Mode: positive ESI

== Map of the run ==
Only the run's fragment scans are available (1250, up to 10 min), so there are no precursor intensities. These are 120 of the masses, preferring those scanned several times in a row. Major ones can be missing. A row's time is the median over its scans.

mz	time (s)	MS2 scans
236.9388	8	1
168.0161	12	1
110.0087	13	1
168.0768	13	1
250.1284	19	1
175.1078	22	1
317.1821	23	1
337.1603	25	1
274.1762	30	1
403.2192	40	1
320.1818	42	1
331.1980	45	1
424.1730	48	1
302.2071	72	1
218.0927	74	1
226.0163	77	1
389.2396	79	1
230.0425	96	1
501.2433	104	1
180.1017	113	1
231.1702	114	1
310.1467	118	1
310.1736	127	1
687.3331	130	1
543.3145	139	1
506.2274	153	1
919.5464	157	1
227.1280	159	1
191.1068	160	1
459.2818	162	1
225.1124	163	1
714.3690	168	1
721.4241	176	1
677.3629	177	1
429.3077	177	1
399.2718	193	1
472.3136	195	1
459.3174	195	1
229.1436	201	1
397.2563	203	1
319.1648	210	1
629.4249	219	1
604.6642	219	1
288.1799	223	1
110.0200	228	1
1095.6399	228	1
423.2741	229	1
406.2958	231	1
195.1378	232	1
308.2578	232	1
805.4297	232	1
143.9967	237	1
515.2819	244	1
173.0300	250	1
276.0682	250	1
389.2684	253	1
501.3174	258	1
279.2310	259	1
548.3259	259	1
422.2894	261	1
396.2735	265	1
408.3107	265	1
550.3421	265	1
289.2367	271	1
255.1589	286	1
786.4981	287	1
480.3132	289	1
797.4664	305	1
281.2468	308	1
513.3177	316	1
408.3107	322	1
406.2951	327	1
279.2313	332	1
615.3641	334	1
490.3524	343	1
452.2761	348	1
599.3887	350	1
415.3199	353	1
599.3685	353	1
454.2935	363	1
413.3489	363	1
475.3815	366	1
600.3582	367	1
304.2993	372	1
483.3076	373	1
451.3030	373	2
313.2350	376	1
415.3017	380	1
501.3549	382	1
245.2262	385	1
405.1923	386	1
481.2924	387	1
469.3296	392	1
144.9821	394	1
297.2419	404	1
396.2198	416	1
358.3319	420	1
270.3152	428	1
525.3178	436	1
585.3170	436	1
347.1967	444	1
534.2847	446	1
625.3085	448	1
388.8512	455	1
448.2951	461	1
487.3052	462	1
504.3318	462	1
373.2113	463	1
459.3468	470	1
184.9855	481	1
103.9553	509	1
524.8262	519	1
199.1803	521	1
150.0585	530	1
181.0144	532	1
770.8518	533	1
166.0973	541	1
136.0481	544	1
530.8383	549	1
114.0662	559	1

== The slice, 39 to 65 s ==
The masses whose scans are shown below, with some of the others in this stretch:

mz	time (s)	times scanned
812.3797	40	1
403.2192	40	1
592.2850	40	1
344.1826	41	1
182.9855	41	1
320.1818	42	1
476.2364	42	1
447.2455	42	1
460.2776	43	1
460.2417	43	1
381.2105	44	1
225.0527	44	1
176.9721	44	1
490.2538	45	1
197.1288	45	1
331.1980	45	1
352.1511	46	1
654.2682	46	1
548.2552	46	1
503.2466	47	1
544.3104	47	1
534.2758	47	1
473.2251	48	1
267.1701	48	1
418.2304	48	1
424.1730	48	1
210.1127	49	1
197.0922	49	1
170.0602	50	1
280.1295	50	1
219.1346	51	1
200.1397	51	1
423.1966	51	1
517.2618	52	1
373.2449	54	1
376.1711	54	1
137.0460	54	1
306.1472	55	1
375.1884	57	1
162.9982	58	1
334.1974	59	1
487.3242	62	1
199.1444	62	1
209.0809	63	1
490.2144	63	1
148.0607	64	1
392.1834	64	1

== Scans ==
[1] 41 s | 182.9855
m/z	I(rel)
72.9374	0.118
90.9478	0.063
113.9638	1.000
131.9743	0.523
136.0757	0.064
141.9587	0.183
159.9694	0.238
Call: Likely inorganic or metal-containing ion.

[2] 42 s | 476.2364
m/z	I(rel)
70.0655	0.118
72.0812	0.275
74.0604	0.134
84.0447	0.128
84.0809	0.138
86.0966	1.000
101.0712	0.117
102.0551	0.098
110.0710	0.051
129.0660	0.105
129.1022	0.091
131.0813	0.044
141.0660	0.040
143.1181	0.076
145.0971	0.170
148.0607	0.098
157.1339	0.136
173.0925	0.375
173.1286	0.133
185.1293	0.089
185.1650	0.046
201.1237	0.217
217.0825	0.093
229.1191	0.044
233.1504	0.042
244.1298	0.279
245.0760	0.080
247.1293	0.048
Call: Best ion formula, uncertain: C19H34N5O9+. A better scan would help confirm this.
Peak assignments: 70.0655 C4H8N+ | 72.0812 C4H10N+ | 74.0604 C3H8NO+ | 84.0447 C4H6NO+ | 84.0809 C5H10N+ | 86.0966 C5H12N+ | 101.0712 C4H9N2O+ | 102.0551 C4H8NO2+ | 110.0710 C5H8N3+ | 129.0660 C5H9N2O2+ | 129.1022 C6H13N2O+ | 131.0813 C5H11N2O2+ | 141.0660 C6H9N2O2+ | 143.1181 C7H15N2O+ | 145.0971 C6H13N2O2+ | 148.0607 C5H10NO4+ | 157.1339 C8H17N2O+ | 173.0925 C7H13N2O3+ | 173.1286 C8H17N2O2+ | 185.1293 C9H17N2O2+ | 185.1650 C10H21N2O+ | 201.1237 C9H17N2O3+ | 217.0825 C8H13N2O5+ | 229.1191 C10H17N2O4+ | 233.1504 C10H21N2O4+ | 244.1298 C10H18N3O4+ | 247.1293 C10H19N2O5+

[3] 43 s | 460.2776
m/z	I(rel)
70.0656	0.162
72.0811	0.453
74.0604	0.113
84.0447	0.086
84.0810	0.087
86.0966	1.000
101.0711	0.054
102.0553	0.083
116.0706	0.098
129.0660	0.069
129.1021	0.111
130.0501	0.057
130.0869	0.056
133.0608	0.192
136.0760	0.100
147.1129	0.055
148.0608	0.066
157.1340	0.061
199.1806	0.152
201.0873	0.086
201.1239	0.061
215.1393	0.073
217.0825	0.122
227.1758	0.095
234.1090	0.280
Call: Ion C20H38N5O7+, likely [M+H]+ of C20H37N5O7; structure open.
Peak assignments: 70.0656 C4H8N+ | 72.0811 C4H10N+ | 74.0604 C3H8NO+ | 84.0447 C4H6NO+ | 84.0810 C5H10N+ | 86.0966 C5H12N+ | 101.0711 C4H9N2O+ | 102.0553 C4H8NO2+ | 116.0706 C5H10NO2+ | 129.0660 C5H9N2O2+ | 129.1021 C6H13N2O+ | 130.0501 C5H8NO3+ | 130.0869 C6H12NO2+ | 133.0608 C4H9N2O3+ | 136.0760 C8H10NO+ | 147.1129 C6H15N2O2+ | 148.0608 C5H10NO4+ | 157.1340 C8H17N2O+ | 199.1806 C11H23N2O+ | 201.0873 C8H13N2O4+ | 201.1239 C9H17N2O3+ | 215.1393 C10H19N2O3+ | 217.0825 C8H13N2O5+ | 227.1758 C12H23N2O2+ | 234.1090 C8H16N3O5+

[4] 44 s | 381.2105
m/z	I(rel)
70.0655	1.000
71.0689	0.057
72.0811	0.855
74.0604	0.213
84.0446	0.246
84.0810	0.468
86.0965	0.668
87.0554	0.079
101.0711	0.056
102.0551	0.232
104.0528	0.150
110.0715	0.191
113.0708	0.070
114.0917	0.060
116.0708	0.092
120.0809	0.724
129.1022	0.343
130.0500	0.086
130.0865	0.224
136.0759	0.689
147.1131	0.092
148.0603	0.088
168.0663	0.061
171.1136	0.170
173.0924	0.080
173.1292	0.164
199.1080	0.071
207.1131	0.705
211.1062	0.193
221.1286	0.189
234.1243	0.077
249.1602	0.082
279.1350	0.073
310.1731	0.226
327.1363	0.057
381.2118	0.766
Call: Small ions: 173.0924 C7H13N2O3+, 168.0663 C8H10NO3+, 147.1131 C6H15N2O2+, 136.0759 C8H10NO+, 130.0865 C6H12NO2+, 130.0500 C5H8NO3+, 120.0809 C8H10N+, 116.0708 C5H10NO2+, 114.0917 C6H12NO+, 113.0708 C5H9N2O+, 110.0715 C5H8N3+, 102.0551 C4H8NO2+, 101.0711 C4H9N2O+, 87.0554 C3H7N2O+, 86.0965 C5H12N+, 84.0810 C5H10N+, 84.0446 C4H6NO+, 74.0604 C3H8NO+, 72.0811 C4H10N+, 70.0655 C4H8N+. Commonly read as 136.0759 (tyrosine immonium), 120.0809 (phenylalanine immonium), 110.0715 (histidine immonium), though other structures fit.

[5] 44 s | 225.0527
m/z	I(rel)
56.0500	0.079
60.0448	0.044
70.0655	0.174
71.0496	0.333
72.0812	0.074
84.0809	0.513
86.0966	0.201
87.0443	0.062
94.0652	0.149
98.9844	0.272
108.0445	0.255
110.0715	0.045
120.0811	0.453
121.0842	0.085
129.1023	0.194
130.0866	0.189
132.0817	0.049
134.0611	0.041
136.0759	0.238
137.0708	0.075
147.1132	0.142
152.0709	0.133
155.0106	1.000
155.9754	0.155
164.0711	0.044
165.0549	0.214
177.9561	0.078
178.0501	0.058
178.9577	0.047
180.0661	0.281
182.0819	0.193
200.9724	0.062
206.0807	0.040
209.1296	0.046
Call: Small ions: 136.0759 C8H10NO+, 130.0866 C6H12NO2+, 129.1023 C6H13N2O+, 120.0811 C8H10N+, 108.0445 C6H6NO+, 94.0652 C6H8N+, 87.0443 C4H7O2+, 86.0966 C5H12N+, 84.0809 C5H10N+, 72.0812 C4H10N+, 71.0496 C4H7O+, 70.0655 C4H8N+, 56.0500 C3H6N+. Commonly read as 136.0759 (tyrosine immonium), 120.0811 (phenylalanine immonium), 86.0966 (leucine or isoleucine immonium), though other structures fit.

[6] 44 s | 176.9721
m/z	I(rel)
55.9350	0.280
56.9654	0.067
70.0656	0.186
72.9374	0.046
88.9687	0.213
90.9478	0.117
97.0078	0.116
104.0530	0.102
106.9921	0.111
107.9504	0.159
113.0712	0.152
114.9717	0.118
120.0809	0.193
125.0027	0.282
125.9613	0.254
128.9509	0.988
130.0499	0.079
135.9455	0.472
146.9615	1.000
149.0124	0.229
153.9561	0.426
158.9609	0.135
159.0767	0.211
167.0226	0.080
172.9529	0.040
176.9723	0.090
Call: Likely inorganic or metal-containing ion.

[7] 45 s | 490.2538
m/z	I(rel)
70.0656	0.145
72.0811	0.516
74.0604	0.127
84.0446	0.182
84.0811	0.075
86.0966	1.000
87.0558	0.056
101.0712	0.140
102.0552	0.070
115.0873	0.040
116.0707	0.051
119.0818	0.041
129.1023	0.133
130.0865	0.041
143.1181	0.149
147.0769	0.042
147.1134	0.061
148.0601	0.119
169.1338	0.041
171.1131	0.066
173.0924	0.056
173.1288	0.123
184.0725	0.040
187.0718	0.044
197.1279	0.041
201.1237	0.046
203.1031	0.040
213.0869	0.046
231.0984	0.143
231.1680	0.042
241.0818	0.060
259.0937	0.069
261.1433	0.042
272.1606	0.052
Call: Best ion formula, uncertain: C20H36N5O9+.
Peak assignments: 70.0656 C4H8N+ | 72.0811 C4H10N+ | 74.0604 C3H8NO+ | 84.0446 C4H6NO+ | 84.0811 C5H10N+ | 86.0966 C5H12N+ | 87.0558 C3H7N2O+ | 101.0712 C4H9N2O+ | 102.0552 C4H8NO2+ | 115.0873 C5H11N2O+ | 116.0707 C5H10NO2+ | 119.0818 C4H11N2O2+ | 129.1023 C6H13N2O+ | 130.0865 C6H12NO2+ | 143.1181 C7H15N2O+ | 147.0769 C5H11N2O3+ | 147.1134 C6H15N2O2+ | 148.0601 C5H10NO4+ | 169.1338 C9H17N2O+ | 171.1131 C8H15N2O2+ | 173.0924 C7H13N2O3+ | 173.1288 C8H17N2O2+ | 187.0718 C7H11N2O4+ | 197.1279 C10H17N2O2+ | 201.1237 C9H17N2O3+ | 203.1031 C8H15N2O4+ | 213.0869 C9H13N2O4+ | 231.0984 C9H15N2O5+ | 241.0818 C10H13N2O5+ | 259.0937 C10H15N2O6+ | 272.1606 C12H22N3O4+

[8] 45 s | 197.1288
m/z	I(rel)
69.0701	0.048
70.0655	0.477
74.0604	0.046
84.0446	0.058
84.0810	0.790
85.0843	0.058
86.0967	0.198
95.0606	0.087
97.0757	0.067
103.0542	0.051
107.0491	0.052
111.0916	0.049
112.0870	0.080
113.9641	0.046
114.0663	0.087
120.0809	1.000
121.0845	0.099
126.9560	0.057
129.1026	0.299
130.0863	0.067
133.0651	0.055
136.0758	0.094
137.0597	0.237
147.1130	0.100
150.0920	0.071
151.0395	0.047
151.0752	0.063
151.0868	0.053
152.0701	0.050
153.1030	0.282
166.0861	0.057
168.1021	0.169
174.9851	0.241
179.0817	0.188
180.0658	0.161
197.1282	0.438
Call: Ion C10H17N2O2+, likely [M+NH4]+ of C10H13NO2; structure open.
Peak assignments: 69.0701 C5H9+ | 70.0655 C4H8N+ | 74.0604 C3H8NO+ | 84.0446 C4H6NO+ | 84.0810 C5H10N+ | 86.0967 C5H12N+ | 95.0606 C5H7N2+ | 97.0757 C5H9N2+ | 103.0542 C8H7+ | 107.0491 C7H7O+ (loss of C3H10N2O) | 111.0916 C6H11N2+ (loss of C4H6O2) | 120.0809 C8H10N+ (loss of C2H7NO2) | 129.1026 C6H13N2O+ (loss of C4H4O) | 130.0863 C6H12NO2+ (loss of C4H5N) | 133.0651 C9H9O+ | 136.0758 C8H10NO+ (loss of C2H7NO) | 137.0597 C8H9O2+ (loss of C2H8N2) | 147.1130 C6H15N2O2+ (loss of C4H2) | 150.0920 C9H12NO+ (loss of CH5NO) | 151.0752 C9H11O2+ (loss of CH6N2) | 151.0868 C8H11N2O+ (loss of C2H6O) | 152.0701 C8H10NO2+ (loss of C2H7N) | 153.1030 C8H13N2O+ (loss of C2H4O) | 166.0861 C9H12NO2+ (loss of CH5N) | 168.1021 C9H14NO2+ (loss of CH3N) | 197.1282 C10H17N2O2+ (precursor)

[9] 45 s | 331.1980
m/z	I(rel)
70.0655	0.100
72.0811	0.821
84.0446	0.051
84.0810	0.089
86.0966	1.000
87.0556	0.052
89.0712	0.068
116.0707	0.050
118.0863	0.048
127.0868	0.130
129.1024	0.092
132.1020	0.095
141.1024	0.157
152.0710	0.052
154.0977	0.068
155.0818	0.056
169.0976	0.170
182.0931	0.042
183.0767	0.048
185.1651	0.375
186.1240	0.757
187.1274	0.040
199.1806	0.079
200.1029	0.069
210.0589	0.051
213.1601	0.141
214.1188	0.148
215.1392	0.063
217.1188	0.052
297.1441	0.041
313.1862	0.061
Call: Tentatively Asn-Val-Val, CC(C)C(NC(=O)C(NC(=O)C(N)CC(N)=O)C(C)C)C(=O)O or a related isomer (C14H26N4O5, [M+H]+). Likely class: Polypeptides.
Structure candidates for C14H26N4O5 [M+H]+, most likely first: Asn-Val-Val, CC(C)C(NC(=O)C(NC(=O)C(N)CC(N)=O)C(C)C)C(=O)O: 37% | other: 63%
Peak assignments: 70.0655 C4H8N+ | 72.0811 C4H10N+ | 84.0446 C4H6NO+ | 84.0810 C5H10N+ | 86.0966 C5H12N+ | 87.0556 C3H7N2O+ | 89.0712 C3H9N2O+ | 116.0707 C5H10NO2+ | 118.0863 C5H12NO2+ | 127.0868 C6H11N2O+ | 129.1024 C6H13N2O+ | 132.1020 C6H14NO2+ | 141.1024 C7H13N2O+ | 152.0710 C8H10NO2+ | 154.0977 C7H12N3O+ | 155.0818 C7H11N2O2+ | 169.0976 C8H13N2O2+ | 182.0931 C8H12N3O2+ | 183.0767 C8H11N2O3+ | 185.1651 C10H21N2O+ | 186.1240 C8H16N3O2+ | 199.1806 C11H23N2O+ | 200.1029 C8H14N3O3+ | 213.1601 C11H21N2O2+ | 214.1188 C9H16N3O3+ | 215.1392 C10H19N2O3+ | 217.1188 C9H17N2O4+ | 313.1862 C14H25N4O4+ (loss of H2O)

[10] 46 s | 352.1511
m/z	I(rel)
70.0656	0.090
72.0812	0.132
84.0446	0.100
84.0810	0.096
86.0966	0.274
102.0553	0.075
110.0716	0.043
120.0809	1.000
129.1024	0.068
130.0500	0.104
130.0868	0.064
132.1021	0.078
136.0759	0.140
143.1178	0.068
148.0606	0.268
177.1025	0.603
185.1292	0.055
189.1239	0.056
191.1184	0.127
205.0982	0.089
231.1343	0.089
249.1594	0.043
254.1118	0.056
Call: Tentatively Gly-Phe-Glu, NCC(=O)NC(Cc1ccccc1)C(=O)NC(CCC(=O)O)C(=O)O or a related isomer (C16H21N3O6, [M+H]+). Likely class: Carboxylic acids and derivatives.
Peak assignments: 70.0656 C4H8N+ | 72.0812 C4H10N+ | 84.0446 C4H6NO+ | 84.0810 C5H10N+ | 86.0966 C5H12N+ | 102.0553 C4H8NO2+ | 110.0716 C5H8N3+ | 120.0809 C8H10N+ | 129.1024 C6H13N2O+ | 130.0500 C5H8NO3+ | 130.0868 C6H12NO2+ | 132.1021 C6H14NO2+ | 136.0759 C8H10NO+ | 143.1178 C7H15N2O+ | 148.0606 C5H10NO4+ | 177.1025 C10H13N2O+ | 185.1292 C9H17N2O2+ | 189.1239 C8H17N2O3+ | 191.1184 C11H15N2O+ | 205.0982 C11H13N2O2+ | 231.1343 C10H19N2O4+ | 249.1594 C14H21N2O2+

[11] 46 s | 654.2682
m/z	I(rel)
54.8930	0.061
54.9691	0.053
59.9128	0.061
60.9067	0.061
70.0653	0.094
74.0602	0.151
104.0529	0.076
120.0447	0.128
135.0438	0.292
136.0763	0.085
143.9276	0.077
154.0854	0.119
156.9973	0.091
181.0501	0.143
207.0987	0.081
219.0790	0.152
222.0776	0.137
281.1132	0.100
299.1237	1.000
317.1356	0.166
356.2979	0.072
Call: Small ions: 136.0763 C8H10NO+, 74.0602 C3H8NO+, 70.0653 C4H8N+.

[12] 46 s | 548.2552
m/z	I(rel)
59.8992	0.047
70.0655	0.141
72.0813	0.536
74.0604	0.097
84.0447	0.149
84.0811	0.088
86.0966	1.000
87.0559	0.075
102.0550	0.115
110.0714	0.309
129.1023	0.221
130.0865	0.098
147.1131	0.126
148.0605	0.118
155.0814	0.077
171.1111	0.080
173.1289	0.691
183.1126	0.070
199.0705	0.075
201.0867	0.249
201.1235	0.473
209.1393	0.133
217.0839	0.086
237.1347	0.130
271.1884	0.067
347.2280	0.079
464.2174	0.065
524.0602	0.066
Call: Ion C22H38N5O11+, likely [M+H]+ of C22H37N5O11; structure open. A better scan would help confirm this.
Peak assignments: 70.0655 C4H8N+ | 72.0813 C4H10N+ | 74.0604 C3H8NO+ | 84.0447 C4H6NO+ | 84.0811 C5H10N+ | 86.0966 C5H12N+ | 87.0559 C3H7N2O+ | 102.0550 C4H8NO2+ | 110.0714 C5H8N3+ | 129.1023 C6H13N2O+ | 130.0865 C6H12NO2+ | 147.1131 C6H15N2O2+ | 148.0605 C5H10NO4+ | 155.0814 C7H11N2O2+ | 173.1289 C8H17N2O2+ | 183.1126 C9H15N2O2+ | 201.0867 C8H13N2O4+ | 201.1235 C9H17N2O3+ | 347.2280 C15H31N4O5+

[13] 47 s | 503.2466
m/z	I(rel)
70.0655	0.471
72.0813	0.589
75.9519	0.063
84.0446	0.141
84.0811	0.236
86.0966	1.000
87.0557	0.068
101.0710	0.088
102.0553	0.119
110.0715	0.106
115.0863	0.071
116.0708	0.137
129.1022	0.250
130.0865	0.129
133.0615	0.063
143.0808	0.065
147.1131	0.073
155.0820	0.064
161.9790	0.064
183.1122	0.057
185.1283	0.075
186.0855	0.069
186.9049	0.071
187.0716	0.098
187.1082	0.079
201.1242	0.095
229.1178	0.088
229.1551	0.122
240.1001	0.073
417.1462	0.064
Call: Small ions: 155.0820 C7H11N2O2+, 147.1131 C6H15N2O2+, 130.0865 C6H12NO2+, 116.0708 C5H10NO2+, 115.0863 C5H11N2O+, 102.0553 C4H8NO2+, 101.0710 C4H9N2O+, 87.0557 C3H7N2O+, 86.0966 C5H12N+, 84.0811 C5H10N+, 84.0446 C4H6NO+, 72.0813 C4H10N+, 70.0655 C4H8N+. Commonly read as 86.0966 (leucine or isoleucine immonium), 84.0811 (lysine or pipecolate immonium), 70.0655 (proline immonium), though other structures fit.

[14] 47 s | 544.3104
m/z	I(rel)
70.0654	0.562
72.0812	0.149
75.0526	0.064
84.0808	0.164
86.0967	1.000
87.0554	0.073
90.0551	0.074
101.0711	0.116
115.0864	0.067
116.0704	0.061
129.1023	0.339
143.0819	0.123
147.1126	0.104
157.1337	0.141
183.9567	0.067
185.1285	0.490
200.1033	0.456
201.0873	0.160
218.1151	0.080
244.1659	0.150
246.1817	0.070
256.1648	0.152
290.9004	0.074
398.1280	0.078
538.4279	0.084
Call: Small ions: 157.1337 C8H17N2O+, 147.1126 C6H15N2O2+, 143.0819 C6H11N2O2+, 116.0704 C5H10NO2+, 115.0864 C5H11N2O+, 101.0711 C4H9N2O+, 90.0551 C3H8NO2+, 87.0554 C3H7N2O+, 86.0967 C5H12N+, 84.0808 C5H10N+, 72.0812 C4H10N+, 70.0654 C4H8N+. Commonly read as 86.0967 (leucine or isoleucine immonium), 84.0808 (lysine or pipecolate immonium), 70.0654 (proline immonium), though other structures fit.

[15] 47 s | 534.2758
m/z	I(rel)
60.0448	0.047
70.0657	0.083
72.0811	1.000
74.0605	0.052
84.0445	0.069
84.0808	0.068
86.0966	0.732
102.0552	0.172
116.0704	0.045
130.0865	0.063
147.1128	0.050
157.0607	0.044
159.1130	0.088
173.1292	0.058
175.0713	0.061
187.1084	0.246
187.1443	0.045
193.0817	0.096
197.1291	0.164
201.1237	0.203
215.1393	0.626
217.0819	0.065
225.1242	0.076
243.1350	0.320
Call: Small ions: 159.1130 C7H15N2O2+, 130.0865 C6H12NO2+, 102.0552 C4H8NO2+, 86.0966 C5H12N+, 84.0808 C5H10N+, 84.0445 C4H6NO+, 74.0605 C3H8NO+, 72.0811 C4H10N+, 70.0657 C4H8N+. Commonly read as 86.0966 (leucine or isoleucine immonium), though other structures fit.

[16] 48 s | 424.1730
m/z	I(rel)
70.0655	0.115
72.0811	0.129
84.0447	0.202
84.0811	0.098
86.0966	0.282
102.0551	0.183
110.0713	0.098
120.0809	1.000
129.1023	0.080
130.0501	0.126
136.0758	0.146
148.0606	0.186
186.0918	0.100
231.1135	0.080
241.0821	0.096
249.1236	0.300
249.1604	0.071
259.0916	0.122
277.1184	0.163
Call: Tentatively Phe-Glu-Glu, NC(Cc1ccccc1)C(=O)NC(CCC(=O)O)C(=O)NC(CCC(=O)O)C(=O)O or a related isomer (C19H25N3O8, [M+H]+).
Structure candidates for C19H25N3O8 [M+H]+, most likely first: Phe-Glu-Glu, NC(Cc1ccccc1)C(=O)NC(CCC(=O)O)C(=O)NC(CCC(=O)O)C(=O)O: 39% | Glu-Phe-Glu, NC(CCC(=O)O)C(=O)NC(Cc1ccccc1)C(=O)NC(CCC(=O)O)C(=O)O: 9% | other: 52%
Peak assignments: 70.0655 C4H8N+ | 72.0811 C4H10N+ | 84.0447 C4H6NO+ | 84.0811 C5H10N+ | 86.0966 C5H12N+ | 102.0551 C4H8NO2+ | 110.0713 C5H8N3+ | 120.0809 C8H10N+ | 129.1023 C6H13N2O+ | 130.0501 C5H8NO3+ | 136.0758 C8H10NO+ | 148.0606 C5H10NO4+ | 186.0918 C12H12NO+ | 231.1135 C13H15N2O2+ | 241.0821 C10H13N2O5+ | 249.1236 C13H17N2O3+ | 249.1604 C14H21N2O2+ | 259.0916 C10H15N2O6+ | 277.1184 C14H17N2O4+

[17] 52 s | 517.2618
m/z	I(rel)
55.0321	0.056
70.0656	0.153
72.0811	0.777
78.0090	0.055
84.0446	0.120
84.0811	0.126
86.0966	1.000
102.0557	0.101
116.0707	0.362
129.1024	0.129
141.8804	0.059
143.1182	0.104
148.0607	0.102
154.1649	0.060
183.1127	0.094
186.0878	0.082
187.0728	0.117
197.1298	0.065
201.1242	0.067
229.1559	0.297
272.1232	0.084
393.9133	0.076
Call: Best ion formula, uncertain: C21H37N6O9+. The call may need more than this one scan.
Peak assignments: 70.0656 C4H8N+ | 72.0811 C4H10N+ | 78.0090 C3N3+ | 84.0446 C4H6NO+ | 84.0811 C5H10N+ | 86.0966 C5H12N+ | 102.0557 C4H8NO2+ | 116.0707 C5H10NO2+ | 129.1024 C6H13N2O+ | 143.1182 C7H15N2O+ | 148.0607 C5H10NO4+ | 183.1127 C9H15N2O2+ | 186.0878 C7H12N3O3+ | 187.0728 C8H7N6+ | 201.1242 C9H17N2O3+ | 229.1559 C11H21N2O3+

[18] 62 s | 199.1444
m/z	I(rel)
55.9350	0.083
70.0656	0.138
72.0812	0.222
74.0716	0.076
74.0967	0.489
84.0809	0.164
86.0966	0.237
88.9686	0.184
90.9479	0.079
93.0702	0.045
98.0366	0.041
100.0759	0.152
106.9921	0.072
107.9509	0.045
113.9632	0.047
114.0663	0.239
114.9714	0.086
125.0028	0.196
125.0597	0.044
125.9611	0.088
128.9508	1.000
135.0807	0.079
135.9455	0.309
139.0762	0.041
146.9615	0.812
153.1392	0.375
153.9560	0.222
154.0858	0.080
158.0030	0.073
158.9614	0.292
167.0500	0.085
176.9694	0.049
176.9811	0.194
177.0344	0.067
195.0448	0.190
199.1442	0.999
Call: Best ion formula, uncertain: C10H19N2O2+. This ion alone may not settle the call. Some main peaks are unassigned, so the spectrum may be mixed.

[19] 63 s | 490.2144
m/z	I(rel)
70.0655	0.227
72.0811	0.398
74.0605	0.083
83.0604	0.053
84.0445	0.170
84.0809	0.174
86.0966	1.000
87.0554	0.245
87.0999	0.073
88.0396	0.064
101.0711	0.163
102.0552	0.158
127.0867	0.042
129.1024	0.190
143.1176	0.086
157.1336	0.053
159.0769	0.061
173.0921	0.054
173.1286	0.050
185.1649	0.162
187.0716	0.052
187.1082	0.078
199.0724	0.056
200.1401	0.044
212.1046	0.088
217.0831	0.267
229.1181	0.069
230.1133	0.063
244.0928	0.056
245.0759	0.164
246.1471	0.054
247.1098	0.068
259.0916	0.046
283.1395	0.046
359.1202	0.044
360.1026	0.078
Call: Best ion formula, uncertain: C19H32N5O10+.
Peak assignments: 70.0655 C4H8N+ | 72.0811 C4H10N+ | 74.0605 C3H8NO+ | 83.0604 C4H7N2+ | 84.0445 C4H6NO+ | 84.0809 C5H10N+ | 86.0966 C5H12N+ | 87.0554 C3H7N2O+ | 88.0396 C3H6NO2+ | 101.0711 C4H9N2O+ | 102.0552 C4H8NO2+ | 127.0867 C6H11N2O+ | 129.1024 C6H13N2O+ | 143.1176 C7H15N2O+ | 157.1336 C8H17N2O+ | 159.0769 C6H11N2O3+ | 173.0921 C7H13N2O3+ | 173.1286 C8H17N2O2+ | 185.1649 C10H21N2O+ | 187.0716 C7H11N2O4+ | 187.1082 C8H15N2O3+ | 199.0724 C8H11N2O4+ | 200.1401 C9H18N3O2+ | 217.0831 C8H13N2O5+ | 229.1181 C10H17N2O4+ | 230.1133 C9H16N3O4+ | 244.0928 C9H14N3O5+ | 359.1202 C13H19N4O8+ | 360.1026 C13H18N3O9+

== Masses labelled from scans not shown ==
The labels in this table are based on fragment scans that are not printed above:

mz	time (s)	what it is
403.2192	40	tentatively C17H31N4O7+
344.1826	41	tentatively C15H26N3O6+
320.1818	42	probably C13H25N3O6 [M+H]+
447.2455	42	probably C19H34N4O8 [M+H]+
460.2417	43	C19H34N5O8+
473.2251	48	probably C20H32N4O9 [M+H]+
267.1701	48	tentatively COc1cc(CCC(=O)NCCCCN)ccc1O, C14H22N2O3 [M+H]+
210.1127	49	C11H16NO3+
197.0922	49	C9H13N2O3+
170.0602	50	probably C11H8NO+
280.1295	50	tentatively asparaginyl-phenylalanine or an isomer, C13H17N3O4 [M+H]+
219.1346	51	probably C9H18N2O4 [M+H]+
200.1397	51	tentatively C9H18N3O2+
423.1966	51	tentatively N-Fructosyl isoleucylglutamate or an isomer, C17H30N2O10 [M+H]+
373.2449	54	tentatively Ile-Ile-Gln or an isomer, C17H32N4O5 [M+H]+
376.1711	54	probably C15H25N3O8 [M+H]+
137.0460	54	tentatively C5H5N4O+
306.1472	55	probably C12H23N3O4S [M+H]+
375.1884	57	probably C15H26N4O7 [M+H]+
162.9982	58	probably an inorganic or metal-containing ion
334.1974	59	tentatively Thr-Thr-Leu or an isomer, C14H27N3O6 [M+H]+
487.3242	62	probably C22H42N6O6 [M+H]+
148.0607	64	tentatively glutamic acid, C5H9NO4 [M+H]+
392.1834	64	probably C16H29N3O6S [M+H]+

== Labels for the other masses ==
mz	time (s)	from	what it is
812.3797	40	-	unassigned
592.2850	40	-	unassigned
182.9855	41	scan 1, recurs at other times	probably an inorganic or metal-containing ion (perhaps background, or a peak's tail)
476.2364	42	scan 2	tentatively C19H34N5O9+
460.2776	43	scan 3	probably C20H37N5O7 [M+H]+
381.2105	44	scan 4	unassigned
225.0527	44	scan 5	unassigned
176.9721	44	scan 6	probably an inorganic or metal-containing ion
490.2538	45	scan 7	tentatively C20H36N5O9+
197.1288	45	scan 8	probably C10H13NO2 [M+NH4]+
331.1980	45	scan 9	tentatively Asn-Val-Val or an isomer, C14H26N4O5 [M+H]+
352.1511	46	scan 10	tentatively Gly-Phe-Glu or an isomer, C16H21N3O6 [M+H]+
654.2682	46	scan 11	unassigned
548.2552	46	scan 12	probably C22H37N5O11 [M+H]+
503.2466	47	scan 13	unassigned
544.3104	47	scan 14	unassigned
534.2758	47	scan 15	unassigned
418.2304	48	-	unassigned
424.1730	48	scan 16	tentatively Phe-Glu-Glu or an isomer, C19H25N3O8 [M+H]+
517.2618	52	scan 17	tentatively C21H37N6O9+
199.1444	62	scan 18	tentatively C10H19N2O2+ (the spectrum may be mixed)
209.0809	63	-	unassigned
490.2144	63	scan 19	tentatively C19H32N5O10+